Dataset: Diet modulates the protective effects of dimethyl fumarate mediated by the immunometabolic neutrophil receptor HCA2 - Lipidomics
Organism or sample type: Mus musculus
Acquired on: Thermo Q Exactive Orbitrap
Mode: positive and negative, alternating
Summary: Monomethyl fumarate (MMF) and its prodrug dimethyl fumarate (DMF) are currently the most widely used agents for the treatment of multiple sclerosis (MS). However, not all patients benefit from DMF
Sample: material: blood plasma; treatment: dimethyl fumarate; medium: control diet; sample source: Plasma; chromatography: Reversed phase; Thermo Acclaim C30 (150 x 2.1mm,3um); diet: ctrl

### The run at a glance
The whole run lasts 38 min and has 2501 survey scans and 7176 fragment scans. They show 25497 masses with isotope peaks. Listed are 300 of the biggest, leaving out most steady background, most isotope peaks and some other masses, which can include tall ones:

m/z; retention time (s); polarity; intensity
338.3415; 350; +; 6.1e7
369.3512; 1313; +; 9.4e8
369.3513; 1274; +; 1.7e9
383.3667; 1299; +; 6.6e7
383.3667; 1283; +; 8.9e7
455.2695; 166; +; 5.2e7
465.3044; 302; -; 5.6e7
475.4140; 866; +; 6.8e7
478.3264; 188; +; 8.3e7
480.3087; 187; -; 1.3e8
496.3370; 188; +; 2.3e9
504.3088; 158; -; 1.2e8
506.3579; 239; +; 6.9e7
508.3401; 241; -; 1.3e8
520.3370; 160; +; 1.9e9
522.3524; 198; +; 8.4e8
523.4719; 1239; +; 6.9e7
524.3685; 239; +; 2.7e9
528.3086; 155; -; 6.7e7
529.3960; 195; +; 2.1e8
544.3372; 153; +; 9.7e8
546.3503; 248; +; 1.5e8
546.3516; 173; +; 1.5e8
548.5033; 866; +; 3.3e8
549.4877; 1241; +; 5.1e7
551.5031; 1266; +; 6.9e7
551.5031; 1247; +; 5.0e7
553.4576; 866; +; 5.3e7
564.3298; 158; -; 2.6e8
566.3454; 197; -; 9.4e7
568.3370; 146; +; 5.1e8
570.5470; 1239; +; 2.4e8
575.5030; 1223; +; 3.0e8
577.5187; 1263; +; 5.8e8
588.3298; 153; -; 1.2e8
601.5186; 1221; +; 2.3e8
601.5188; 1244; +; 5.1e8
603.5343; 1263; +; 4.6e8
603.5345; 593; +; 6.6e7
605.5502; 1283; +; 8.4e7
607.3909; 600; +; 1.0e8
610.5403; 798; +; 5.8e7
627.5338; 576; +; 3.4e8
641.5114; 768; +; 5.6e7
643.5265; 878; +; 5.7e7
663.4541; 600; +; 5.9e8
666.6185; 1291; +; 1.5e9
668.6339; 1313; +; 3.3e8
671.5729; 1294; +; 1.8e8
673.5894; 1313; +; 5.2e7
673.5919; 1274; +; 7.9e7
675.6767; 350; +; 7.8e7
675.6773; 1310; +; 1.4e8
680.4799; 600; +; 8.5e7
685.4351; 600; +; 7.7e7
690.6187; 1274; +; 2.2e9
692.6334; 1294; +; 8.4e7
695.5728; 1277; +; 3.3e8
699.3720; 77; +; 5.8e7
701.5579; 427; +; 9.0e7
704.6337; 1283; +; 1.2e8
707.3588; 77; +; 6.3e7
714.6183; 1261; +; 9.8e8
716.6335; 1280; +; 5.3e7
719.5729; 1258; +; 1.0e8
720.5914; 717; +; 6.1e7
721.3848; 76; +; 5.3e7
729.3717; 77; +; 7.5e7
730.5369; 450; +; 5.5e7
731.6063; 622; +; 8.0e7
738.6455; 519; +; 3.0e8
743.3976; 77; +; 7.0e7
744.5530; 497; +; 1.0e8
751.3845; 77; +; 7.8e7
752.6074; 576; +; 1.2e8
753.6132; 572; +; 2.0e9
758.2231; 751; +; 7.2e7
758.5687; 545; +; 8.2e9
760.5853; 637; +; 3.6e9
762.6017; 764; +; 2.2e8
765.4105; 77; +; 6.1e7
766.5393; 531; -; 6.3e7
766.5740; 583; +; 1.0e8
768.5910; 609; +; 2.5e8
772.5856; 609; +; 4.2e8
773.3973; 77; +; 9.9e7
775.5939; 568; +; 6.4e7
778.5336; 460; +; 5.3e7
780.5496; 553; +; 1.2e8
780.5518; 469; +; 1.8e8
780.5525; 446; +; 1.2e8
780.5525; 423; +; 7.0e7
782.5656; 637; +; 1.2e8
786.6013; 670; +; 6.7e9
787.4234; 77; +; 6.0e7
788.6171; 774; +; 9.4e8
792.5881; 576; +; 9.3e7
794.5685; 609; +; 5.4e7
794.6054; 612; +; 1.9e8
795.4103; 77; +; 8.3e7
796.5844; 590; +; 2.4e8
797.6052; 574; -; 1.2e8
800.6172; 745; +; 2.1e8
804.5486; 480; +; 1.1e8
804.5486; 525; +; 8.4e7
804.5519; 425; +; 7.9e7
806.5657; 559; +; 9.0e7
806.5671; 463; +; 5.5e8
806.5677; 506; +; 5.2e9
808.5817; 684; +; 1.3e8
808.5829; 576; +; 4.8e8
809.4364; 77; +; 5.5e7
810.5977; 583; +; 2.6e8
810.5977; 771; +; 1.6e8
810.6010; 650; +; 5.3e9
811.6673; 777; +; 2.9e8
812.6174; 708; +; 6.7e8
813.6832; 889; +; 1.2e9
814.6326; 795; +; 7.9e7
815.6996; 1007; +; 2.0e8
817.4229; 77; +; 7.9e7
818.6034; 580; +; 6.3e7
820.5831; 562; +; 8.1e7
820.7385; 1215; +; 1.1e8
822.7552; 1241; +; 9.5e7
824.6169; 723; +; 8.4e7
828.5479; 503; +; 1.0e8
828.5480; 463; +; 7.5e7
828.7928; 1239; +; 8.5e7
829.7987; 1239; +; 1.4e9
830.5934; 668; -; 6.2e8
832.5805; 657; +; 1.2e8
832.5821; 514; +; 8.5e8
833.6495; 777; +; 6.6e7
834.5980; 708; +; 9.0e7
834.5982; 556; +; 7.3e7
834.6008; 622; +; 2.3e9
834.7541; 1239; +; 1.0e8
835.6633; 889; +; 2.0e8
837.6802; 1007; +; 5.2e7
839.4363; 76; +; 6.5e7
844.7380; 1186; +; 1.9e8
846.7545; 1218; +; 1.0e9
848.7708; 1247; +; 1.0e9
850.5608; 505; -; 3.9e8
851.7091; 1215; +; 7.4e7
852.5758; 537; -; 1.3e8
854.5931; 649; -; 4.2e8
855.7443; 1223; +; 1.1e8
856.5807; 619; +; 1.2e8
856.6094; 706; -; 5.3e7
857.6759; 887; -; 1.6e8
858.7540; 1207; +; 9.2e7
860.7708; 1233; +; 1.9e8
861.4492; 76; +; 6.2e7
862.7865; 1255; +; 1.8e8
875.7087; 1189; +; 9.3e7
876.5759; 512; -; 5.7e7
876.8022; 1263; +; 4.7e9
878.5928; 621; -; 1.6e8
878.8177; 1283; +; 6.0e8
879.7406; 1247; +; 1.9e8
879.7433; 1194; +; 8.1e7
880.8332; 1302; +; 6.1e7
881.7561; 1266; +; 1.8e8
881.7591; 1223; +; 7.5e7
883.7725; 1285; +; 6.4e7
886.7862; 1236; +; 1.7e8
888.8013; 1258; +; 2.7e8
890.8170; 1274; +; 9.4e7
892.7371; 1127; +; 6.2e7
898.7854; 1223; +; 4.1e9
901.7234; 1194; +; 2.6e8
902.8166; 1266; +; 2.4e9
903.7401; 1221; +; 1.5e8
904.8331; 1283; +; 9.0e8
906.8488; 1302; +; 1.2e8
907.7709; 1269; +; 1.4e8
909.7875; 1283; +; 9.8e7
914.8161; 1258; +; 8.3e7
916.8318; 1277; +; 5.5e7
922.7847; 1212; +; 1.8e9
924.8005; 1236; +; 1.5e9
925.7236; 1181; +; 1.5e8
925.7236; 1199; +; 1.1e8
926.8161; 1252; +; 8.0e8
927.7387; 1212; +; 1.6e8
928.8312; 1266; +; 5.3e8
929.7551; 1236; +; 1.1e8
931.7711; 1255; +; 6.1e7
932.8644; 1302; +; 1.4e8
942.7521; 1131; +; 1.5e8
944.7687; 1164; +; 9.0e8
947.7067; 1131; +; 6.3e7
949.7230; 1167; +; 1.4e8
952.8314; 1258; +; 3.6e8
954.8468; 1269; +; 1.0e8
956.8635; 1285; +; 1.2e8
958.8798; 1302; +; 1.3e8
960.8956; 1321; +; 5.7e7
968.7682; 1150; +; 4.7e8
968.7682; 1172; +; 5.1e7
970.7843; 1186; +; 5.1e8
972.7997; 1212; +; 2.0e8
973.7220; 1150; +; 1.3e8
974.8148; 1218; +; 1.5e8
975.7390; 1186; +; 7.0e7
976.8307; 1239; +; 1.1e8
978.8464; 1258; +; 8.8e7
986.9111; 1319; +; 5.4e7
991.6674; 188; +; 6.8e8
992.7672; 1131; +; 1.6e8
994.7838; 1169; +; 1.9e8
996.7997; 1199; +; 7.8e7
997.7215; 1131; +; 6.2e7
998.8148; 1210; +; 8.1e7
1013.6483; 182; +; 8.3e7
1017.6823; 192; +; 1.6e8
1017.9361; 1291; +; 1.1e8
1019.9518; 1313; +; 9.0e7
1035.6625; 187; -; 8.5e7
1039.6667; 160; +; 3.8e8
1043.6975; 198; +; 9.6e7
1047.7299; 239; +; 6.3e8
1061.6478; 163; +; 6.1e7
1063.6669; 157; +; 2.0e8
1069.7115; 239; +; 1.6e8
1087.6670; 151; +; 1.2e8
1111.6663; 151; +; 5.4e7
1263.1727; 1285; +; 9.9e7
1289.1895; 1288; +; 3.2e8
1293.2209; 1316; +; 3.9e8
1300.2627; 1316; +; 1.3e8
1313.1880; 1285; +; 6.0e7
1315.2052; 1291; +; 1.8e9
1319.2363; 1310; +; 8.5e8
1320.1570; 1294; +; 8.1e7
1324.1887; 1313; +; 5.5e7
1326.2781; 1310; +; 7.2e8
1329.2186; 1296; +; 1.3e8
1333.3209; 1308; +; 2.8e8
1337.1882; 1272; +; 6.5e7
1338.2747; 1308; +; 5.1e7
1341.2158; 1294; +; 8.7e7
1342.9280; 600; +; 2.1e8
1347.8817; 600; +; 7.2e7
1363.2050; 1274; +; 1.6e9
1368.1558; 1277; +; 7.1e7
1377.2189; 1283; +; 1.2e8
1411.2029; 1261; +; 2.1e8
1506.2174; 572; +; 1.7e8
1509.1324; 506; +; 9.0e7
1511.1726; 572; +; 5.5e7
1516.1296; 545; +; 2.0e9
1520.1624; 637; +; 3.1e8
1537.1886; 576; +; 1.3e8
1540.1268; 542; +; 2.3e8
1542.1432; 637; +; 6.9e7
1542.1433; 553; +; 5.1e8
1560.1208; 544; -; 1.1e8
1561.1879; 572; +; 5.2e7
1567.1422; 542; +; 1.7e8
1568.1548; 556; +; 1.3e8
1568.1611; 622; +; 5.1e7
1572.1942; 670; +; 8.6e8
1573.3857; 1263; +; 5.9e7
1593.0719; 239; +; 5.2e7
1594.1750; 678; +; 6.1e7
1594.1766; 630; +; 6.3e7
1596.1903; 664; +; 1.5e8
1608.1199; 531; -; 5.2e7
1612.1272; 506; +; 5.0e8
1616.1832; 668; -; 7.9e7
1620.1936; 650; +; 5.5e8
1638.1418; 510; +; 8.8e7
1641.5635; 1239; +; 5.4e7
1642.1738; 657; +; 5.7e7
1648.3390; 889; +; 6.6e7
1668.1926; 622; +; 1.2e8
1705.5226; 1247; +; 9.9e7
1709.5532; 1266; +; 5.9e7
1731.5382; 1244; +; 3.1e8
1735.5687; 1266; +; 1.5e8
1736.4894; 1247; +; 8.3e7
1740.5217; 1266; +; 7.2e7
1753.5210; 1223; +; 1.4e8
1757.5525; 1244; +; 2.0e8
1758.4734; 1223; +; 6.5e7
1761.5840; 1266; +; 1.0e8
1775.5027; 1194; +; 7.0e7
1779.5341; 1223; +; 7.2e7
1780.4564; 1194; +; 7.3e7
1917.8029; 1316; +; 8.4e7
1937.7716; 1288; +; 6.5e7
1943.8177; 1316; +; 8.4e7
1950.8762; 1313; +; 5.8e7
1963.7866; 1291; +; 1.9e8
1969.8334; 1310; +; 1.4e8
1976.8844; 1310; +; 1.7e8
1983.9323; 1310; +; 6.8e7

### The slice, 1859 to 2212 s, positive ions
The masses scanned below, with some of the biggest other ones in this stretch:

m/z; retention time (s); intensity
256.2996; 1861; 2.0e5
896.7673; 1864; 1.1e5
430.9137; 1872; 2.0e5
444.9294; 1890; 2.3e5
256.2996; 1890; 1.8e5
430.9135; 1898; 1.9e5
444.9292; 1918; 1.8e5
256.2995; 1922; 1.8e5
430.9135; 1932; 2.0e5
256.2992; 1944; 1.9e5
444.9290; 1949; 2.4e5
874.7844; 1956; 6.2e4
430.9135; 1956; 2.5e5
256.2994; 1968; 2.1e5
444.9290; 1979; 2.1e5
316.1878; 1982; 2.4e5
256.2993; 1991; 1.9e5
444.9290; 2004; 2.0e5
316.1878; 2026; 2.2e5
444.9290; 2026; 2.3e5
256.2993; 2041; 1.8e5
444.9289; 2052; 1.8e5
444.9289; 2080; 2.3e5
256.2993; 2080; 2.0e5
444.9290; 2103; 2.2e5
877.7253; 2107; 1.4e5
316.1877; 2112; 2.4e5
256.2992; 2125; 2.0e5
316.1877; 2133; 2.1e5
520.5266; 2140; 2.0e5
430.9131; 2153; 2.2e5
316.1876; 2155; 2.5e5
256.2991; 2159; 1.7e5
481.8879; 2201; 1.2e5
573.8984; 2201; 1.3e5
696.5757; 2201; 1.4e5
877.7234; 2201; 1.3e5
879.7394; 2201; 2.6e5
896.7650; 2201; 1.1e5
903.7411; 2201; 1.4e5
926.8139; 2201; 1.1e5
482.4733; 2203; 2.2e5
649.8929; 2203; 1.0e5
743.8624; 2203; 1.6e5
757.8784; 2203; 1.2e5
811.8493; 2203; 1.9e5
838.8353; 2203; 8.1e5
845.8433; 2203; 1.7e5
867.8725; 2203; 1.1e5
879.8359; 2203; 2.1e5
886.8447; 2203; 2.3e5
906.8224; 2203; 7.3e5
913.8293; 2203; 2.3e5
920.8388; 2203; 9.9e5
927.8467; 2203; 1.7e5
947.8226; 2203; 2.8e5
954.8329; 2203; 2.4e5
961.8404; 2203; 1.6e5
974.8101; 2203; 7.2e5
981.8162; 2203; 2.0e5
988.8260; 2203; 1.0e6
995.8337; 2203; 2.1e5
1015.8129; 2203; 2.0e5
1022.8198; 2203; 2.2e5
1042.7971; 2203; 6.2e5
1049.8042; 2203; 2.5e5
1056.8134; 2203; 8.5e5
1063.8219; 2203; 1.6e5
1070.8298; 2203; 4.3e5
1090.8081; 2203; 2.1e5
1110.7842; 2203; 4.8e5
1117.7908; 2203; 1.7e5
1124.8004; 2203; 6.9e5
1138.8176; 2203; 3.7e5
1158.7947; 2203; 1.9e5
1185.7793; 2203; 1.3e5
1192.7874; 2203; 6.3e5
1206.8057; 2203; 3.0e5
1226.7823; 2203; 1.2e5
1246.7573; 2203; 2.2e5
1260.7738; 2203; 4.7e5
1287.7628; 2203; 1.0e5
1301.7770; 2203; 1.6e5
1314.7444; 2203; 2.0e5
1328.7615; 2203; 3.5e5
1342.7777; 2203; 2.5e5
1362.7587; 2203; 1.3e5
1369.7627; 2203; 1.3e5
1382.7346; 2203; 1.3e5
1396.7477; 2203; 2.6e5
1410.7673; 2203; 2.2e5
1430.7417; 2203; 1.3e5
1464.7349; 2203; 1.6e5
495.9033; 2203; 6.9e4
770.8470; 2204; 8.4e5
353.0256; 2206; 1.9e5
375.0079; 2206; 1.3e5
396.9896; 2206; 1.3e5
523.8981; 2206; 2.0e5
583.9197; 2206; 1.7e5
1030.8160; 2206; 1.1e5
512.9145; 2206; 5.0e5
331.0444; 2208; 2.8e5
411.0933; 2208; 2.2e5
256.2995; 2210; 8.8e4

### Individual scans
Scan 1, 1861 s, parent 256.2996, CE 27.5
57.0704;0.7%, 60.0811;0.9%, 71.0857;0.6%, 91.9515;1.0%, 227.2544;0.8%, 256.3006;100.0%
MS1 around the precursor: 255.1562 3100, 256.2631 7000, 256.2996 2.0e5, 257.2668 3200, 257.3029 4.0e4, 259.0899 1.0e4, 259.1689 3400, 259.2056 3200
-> Assigned product ions: 71.0857 C5H11+, 60.0811 C3H10N+, 57.0704 C4H9+. Composition C17H38N+; not identified further. Likely class: Organonitrogen compounds.

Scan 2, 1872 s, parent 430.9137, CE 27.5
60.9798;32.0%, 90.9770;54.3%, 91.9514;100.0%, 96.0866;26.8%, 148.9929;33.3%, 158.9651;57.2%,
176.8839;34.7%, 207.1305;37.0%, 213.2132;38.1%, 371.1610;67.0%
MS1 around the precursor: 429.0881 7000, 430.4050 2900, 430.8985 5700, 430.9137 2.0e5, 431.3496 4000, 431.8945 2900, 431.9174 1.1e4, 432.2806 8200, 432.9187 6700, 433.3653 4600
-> Reads as salt cluster ion. This scan alone may not settle the call.

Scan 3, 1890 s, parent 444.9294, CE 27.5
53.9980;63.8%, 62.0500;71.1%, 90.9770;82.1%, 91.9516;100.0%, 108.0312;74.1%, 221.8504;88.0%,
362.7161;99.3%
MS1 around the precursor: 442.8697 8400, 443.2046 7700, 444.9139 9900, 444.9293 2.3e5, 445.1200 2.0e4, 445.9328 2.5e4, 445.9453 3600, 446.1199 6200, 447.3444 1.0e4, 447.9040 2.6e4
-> Reads as inorganic or metal-containing ion.

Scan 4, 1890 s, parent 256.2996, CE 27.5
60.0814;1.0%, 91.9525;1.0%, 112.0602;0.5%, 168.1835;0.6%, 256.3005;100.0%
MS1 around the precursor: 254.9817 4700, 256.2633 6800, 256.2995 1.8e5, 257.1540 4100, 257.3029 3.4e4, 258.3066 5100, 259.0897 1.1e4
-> Composition C17H38N+; not identified further.

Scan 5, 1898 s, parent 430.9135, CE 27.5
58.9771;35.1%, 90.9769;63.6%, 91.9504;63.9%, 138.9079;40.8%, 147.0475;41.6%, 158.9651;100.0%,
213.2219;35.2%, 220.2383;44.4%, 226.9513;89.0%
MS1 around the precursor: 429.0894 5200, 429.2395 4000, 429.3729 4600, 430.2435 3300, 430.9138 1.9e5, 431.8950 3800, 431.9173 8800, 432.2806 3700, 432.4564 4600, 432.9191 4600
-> Reads as salt cluster ion.

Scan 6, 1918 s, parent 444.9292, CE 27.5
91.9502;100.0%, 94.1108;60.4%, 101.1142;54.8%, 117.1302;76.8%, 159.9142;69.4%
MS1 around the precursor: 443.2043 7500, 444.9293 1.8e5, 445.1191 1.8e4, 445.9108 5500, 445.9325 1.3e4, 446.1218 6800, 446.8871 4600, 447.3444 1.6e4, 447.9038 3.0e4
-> Reads as inorganic or metal-containing ion. This scan alone may not settle the call.

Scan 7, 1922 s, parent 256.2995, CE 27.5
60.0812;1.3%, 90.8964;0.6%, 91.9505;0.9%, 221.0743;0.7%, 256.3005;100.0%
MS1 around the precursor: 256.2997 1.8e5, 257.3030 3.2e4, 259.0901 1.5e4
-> Composition C17H38N+; not identified further.

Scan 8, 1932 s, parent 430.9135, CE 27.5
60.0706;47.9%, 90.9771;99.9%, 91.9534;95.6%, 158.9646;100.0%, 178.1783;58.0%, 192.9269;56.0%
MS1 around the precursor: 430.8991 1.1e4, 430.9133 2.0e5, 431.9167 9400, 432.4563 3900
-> Reads as salt cluster ion.

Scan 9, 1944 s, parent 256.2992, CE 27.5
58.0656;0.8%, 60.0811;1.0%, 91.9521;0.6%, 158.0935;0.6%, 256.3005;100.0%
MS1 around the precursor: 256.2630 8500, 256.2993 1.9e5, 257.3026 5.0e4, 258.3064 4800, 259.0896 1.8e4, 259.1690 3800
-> Assigned product ions: 60.0811 C3H10N+, 58.0656 C3H8N+. Composition C17H38N+; not identified further.
Candidates for C17H38N [M]+, with the chance of each:
0.48 Trimethyltetradecylammonium, CCCCCCCCCCCCCC[N+](C)(C)C
0.52 not listed

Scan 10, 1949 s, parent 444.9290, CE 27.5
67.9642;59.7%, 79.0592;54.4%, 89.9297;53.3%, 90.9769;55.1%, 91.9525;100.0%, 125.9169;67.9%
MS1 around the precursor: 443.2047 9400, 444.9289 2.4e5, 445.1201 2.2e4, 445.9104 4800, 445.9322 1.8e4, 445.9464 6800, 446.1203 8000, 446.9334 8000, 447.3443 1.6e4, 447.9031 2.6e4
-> Reads as inorganic or metal-containing ion.

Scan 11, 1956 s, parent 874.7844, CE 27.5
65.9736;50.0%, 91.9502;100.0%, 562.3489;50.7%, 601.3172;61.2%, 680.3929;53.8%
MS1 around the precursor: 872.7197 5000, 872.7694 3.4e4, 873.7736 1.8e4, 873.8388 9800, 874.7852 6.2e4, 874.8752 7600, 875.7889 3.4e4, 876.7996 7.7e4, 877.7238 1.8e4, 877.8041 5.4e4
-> Best ion formula, uncertain: C55H104NO6+. This scan alone may not settle the call. Some main peaks are unassigned, so the spectrum may be mixed.

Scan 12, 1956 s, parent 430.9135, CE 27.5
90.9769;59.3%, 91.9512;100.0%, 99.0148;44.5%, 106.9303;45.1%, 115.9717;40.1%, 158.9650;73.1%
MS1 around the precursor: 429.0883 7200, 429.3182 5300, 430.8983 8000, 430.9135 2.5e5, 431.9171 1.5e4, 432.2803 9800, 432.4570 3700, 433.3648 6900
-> Reads as salt cluster ion.

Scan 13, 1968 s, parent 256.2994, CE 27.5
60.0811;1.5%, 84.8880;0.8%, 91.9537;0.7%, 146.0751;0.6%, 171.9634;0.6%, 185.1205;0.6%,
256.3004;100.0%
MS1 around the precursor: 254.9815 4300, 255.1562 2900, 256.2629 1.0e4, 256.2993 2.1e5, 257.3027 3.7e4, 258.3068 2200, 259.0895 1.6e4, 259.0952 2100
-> Best ion formula, uncertain: C17H38N+.

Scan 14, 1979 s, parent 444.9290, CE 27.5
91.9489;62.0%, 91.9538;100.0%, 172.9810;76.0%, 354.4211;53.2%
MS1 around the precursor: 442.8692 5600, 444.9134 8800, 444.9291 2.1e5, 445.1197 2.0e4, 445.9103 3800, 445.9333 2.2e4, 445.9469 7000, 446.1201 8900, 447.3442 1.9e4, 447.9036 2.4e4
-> Reads as inorganic or metal-containing ion.

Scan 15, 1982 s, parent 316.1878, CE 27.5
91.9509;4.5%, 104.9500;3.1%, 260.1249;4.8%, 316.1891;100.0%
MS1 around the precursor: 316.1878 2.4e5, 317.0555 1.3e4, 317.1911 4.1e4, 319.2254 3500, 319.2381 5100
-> Precursor loses C4H8 to 260.1249. Best ion formula, uncertain: C17H27NNaO3+. This scan alone may not settle the call.

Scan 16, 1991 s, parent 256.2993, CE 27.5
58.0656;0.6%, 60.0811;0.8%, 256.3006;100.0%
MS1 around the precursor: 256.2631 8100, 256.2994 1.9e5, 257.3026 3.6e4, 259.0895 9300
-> Fragment formulas: 60.0811 C3H10N+, 58.0656 C3H8N+. Tentatively Trimethyltetradecylammonium, CCCCCCCCCCCCCC[N+](C)(C)C or a related isomer (C17H38N, [M]+). Likely class: Organonitrogen compounds.
Candidates for C17H38N [M]+, with the chance of each:
0.41 Trimethyltetradecylammonium, CCCCCCCCCCCCCC[N+](C)(C)C
0.59 not listed

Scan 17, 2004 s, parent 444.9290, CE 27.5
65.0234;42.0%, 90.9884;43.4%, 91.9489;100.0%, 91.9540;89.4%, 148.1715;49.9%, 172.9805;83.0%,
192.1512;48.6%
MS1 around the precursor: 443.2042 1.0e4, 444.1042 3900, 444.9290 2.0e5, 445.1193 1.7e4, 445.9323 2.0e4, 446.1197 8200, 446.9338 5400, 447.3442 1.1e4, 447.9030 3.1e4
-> Reads as inorganic or metal-containing ion. This scan alone may not settle the call.

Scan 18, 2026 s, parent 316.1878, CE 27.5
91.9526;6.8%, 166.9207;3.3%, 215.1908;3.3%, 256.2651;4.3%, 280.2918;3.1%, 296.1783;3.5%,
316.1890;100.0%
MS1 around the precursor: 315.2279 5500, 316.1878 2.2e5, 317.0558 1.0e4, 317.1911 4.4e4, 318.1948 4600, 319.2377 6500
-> Best ion formula, uncertain: C17H27NNaO3+. This scan alone may not settle the call.

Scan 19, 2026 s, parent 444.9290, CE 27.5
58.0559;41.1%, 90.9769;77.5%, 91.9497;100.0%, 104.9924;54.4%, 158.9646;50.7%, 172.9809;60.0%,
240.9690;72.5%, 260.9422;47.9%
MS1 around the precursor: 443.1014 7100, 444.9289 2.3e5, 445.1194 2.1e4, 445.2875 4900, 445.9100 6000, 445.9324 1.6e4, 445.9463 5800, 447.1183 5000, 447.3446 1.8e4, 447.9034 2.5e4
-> Reads as inorganic or metal-containing ion.

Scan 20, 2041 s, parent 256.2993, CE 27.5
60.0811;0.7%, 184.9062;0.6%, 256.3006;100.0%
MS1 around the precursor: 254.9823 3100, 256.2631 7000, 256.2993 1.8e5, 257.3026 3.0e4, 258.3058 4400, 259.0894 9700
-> Composition C17H38N+; not identified further. Likely class: Organonitrogen compounds. This scan alone may not settle the call.

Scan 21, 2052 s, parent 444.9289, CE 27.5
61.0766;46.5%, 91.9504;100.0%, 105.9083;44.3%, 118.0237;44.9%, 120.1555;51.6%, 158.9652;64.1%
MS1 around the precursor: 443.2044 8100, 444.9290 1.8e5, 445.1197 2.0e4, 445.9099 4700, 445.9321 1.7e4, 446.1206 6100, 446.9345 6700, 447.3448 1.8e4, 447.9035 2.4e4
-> Reads as inorganic or metal-containing ion. This scan alone may not settle the call.

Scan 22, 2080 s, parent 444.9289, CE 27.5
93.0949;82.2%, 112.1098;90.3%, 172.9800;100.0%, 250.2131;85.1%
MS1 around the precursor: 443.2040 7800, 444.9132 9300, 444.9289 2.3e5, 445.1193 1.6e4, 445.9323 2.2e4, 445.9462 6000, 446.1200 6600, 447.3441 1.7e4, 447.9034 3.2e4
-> Reads as inorganic or metal-containing ion. This scan alone may not settle the call.

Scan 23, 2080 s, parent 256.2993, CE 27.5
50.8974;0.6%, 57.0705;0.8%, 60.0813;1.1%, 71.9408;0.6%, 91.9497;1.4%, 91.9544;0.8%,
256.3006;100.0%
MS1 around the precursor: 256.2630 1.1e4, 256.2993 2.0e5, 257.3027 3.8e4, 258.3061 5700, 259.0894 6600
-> Peaks explained: 60.0813 C3H10N+, 57.0705 C4H9+. Ion C17H38N+, likely [M]+ of C17H38N; structure open.

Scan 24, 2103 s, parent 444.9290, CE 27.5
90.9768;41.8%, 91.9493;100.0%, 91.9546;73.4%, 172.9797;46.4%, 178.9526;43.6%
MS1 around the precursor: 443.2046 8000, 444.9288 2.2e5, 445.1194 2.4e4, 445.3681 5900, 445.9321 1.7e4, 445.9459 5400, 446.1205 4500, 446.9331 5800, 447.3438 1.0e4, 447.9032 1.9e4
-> Reads as inorganic or metal-containing ion.

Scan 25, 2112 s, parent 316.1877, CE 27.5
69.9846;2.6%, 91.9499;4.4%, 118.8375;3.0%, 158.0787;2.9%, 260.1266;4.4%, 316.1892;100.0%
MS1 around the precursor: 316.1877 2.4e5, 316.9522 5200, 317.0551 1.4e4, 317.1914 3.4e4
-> Precursor loses C4H8 to 260.1266. Best ion formula, uncertain: C17H27NNaO3+. This scan alone may not settle the call.

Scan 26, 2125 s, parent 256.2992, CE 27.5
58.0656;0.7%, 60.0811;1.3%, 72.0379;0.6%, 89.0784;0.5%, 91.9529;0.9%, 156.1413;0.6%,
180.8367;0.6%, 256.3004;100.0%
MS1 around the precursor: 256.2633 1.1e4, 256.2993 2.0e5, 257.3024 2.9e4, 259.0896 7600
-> Best ion formula, uncertain: C17H38N+. This scan alone may not settle the call.

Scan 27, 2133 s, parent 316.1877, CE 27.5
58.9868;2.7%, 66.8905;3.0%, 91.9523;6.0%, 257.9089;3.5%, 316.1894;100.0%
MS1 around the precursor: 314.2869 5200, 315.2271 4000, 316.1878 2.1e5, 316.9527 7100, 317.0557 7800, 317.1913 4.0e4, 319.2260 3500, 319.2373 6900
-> Best ion formula, uncertain: C17H27NNaO3+. This scan alone may not settle the call.

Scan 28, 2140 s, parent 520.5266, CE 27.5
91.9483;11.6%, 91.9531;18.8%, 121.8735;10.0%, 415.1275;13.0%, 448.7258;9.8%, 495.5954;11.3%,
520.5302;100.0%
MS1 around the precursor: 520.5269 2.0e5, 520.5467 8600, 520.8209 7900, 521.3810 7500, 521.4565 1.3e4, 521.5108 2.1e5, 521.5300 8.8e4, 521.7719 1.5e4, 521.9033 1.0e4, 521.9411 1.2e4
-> Reads as inorganic or metal-containing ion.

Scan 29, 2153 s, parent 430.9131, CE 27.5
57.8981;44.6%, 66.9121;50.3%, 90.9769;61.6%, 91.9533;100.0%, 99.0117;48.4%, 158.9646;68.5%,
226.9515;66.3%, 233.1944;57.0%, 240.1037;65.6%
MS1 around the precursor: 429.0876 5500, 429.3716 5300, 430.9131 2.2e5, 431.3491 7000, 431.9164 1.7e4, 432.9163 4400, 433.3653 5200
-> Reads as salt cluster ion.

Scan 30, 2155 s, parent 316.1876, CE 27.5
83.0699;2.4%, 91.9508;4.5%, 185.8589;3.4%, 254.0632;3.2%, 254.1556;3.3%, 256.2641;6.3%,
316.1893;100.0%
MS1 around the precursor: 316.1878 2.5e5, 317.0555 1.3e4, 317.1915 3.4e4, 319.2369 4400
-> Best ion formula, uncertain: C17H27NNaO3+. This scan alone may not settle the call.

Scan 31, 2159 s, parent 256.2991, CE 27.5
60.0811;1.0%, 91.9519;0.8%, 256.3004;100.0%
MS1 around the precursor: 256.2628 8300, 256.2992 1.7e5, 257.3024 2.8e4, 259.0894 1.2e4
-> Likely Trimethyltetradecylammonium, CCCCCCCCCCCCCC[N+](C)(C)C or a close isomer (C17H38N, [M]+).
Candidates for C17H38N [M]+, with the chance of each:
0.46 Trimethyltetradecylammonium, CCCCCCCCCCCCCC[N+](C)(C)C
0.54 not listed

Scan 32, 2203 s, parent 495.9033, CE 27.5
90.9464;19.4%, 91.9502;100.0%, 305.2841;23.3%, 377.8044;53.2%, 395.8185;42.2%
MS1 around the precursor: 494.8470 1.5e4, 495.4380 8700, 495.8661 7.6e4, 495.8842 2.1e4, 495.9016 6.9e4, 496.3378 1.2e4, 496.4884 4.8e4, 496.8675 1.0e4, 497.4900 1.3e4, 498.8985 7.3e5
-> Reads as inorganic or metal-containing ion. The spectrum may be mixed.

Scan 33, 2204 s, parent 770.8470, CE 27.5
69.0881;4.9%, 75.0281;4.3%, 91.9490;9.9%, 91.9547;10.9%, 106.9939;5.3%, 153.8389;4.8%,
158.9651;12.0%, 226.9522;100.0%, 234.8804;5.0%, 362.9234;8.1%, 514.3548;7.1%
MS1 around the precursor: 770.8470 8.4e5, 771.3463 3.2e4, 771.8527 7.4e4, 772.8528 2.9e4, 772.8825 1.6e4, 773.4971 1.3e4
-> Reads as salt cluster ion.

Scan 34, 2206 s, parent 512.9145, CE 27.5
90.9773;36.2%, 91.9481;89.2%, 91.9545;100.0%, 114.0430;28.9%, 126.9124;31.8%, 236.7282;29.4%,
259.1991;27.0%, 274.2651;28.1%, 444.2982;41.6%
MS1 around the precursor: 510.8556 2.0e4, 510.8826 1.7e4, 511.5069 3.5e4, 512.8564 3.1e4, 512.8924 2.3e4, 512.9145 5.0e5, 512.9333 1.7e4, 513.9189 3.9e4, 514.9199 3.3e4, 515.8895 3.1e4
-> Reads as inorganic or metal-containing ion.

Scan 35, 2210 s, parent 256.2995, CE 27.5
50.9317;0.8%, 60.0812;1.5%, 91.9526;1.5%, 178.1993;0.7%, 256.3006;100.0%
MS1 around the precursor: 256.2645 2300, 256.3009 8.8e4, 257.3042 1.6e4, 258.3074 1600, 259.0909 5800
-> Best ion formula, uncertain: C17H38N+.

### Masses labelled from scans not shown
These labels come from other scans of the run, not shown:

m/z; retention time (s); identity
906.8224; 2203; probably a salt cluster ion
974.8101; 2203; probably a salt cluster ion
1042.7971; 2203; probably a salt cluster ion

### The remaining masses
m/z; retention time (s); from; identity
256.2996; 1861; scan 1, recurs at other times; C17H38N+ (perhaps background, or a peak's tail)
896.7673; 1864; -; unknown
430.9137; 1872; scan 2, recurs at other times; probably a salt cluster ion (perhaps background, or a peak's tail)
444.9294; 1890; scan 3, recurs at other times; probably an inorganic or metal-containing ion (perhaps background, or a peak's tail)
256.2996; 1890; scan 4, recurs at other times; probably C17H38N+ (perhaps background, or a peak's tail)
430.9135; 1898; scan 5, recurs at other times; probably a salt cluster ion (perhaps background, or a peak's tail)
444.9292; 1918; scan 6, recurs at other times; probably an inorganic or metal-containing ion (perhaps background, or a peak's tail)
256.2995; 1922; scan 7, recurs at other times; probably C17H38N+ (perhaps background, or a peak's tail)
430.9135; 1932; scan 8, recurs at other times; probably a salt cluster ion (perhaps background, or a peak's tail)
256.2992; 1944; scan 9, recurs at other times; C17H38N+ (perhaps background, or a peak's tail)
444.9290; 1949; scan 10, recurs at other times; probably an inorganic or metal-containing ion (perhaps background, or a peak's tail)
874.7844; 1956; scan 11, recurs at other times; tentatively C55H104NO6+ (the spectrum may be mixed) (perhaps background, or a peak's tail)
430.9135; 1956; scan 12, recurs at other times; probably a salt cluster ion (perhaps background, or a peak's tail)
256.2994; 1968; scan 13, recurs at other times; tentatively C17H38N+ (perhaps background, or a peak's tail)
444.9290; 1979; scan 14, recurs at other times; probably an inorganic or metal-containing ion (perhaps background, or a peak's tail)
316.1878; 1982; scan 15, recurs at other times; tentatively C17H27NNaO3+ (perhaps background, or a peak's tail)
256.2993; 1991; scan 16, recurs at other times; tentatively Trimethyltetradecylammonium or an isomer, C17H38N [M]+, usually a lab contaminant (perhaps background, or a peak's tail)
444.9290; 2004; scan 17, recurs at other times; probably an inorganic or metal-containing ion (perhaps background, or a peak's tail)
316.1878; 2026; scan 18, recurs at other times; tentatively C17H27NNaO3+ (perhaps background, or a peak's tail)
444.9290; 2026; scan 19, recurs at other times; probably an inorganic or metal-containing ion (perhaps background, or a peak's tail)
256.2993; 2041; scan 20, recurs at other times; probably C17H38N+ (perhaps background, or a peak's tail)
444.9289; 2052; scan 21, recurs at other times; probably an inorganic or metal-containing ion (perhaps background, or a peak's tail)
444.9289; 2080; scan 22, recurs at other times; probably an inorganic or metal-containing ion (perhaps background, or a peak's tail)
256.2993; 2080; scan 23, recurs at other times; probably C17H38N [M]+ (perhaps background, or a peak's tail)
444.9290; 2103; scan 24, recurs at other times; probably an inorganic or metal-containing ion (perhaps background, or a peak's tail)
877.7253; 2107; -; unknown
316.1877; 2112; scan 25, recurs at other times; tentatively C17H27NNaO3+ (perhaps background, or a peak's tail)
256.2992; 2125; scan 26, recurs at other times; tentatively C17H38N+ (perhaps background, or a peak's tail)
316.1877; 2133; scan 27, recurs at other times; tentatively C17H27NNaO3+ (perhaps background, or a peak's tail)
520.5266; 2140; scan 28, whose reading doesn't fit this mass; unknown
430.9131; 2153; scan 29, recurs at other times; probably a salt cluster ion (perhaps background, or a peak's tail)
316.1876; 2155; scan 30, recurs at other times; tentatively C17H27NNaO3+ (perhaps background, or a peak's tail)
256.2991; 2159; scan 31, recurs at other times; likely Trimethyltetradecylammonium or an isomer, C17H38N [M]+, usually a lab contaminant (perhaps background, or a peak's tail)
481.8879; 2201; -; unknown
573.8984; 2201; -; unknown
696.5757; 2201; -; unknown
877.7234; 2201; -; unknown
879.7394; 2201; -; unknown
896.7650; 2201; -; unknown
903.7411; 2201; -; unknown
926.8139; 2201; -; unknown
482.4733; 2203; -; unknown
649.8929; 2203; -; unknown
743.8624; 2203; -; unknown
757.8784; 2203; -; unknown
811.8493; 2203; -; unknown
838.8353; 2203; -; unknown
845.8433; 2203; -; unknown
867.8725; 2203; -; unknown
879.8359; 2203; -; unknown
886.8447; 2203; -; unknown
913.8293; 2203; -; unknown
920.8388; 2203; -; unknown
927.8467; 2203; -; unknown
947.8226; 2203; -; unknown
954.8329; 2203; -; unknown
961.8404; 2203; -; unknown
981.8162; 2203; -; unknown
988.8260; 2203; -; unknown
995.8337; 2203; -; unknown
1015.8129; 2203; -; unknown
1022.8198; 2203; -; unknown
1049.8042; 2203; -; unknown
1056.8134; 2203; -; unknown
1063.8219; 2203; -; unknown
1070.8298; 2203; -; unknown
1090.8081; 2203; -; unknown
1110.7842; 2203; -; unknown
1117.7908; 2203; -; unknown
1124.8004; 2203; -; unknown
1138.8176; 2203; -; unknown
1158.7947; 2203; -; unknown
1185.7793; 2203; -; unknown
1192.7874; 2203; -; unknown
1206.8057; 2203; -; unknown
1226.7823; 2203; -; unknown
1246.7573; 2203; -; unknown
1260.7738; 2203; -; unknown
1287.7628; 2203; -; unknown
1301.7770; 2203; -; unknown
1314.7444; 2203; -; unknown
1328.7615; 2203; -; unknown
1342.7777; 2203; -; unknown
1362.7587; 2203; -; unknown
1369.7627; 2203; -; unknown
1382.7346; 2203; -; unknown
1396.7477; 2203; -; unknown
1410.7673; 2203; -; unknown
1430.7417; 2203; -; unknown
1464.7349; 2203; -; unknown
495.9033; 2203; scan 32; probably an inorganic or metal-containing ion
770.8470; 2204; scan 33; probably a salt cluster ion
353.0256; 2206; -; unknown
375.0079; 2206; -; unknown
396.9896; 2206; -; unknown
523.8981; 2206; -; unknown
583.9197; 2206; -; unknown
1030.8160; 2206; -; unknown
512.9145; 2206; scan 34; probably an inorganic or metal-containing ion
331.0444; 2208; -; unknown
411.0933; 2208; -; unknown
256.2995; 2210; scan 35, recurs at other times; tentatively C17H38N+ (perhaps background, or a peak's tail)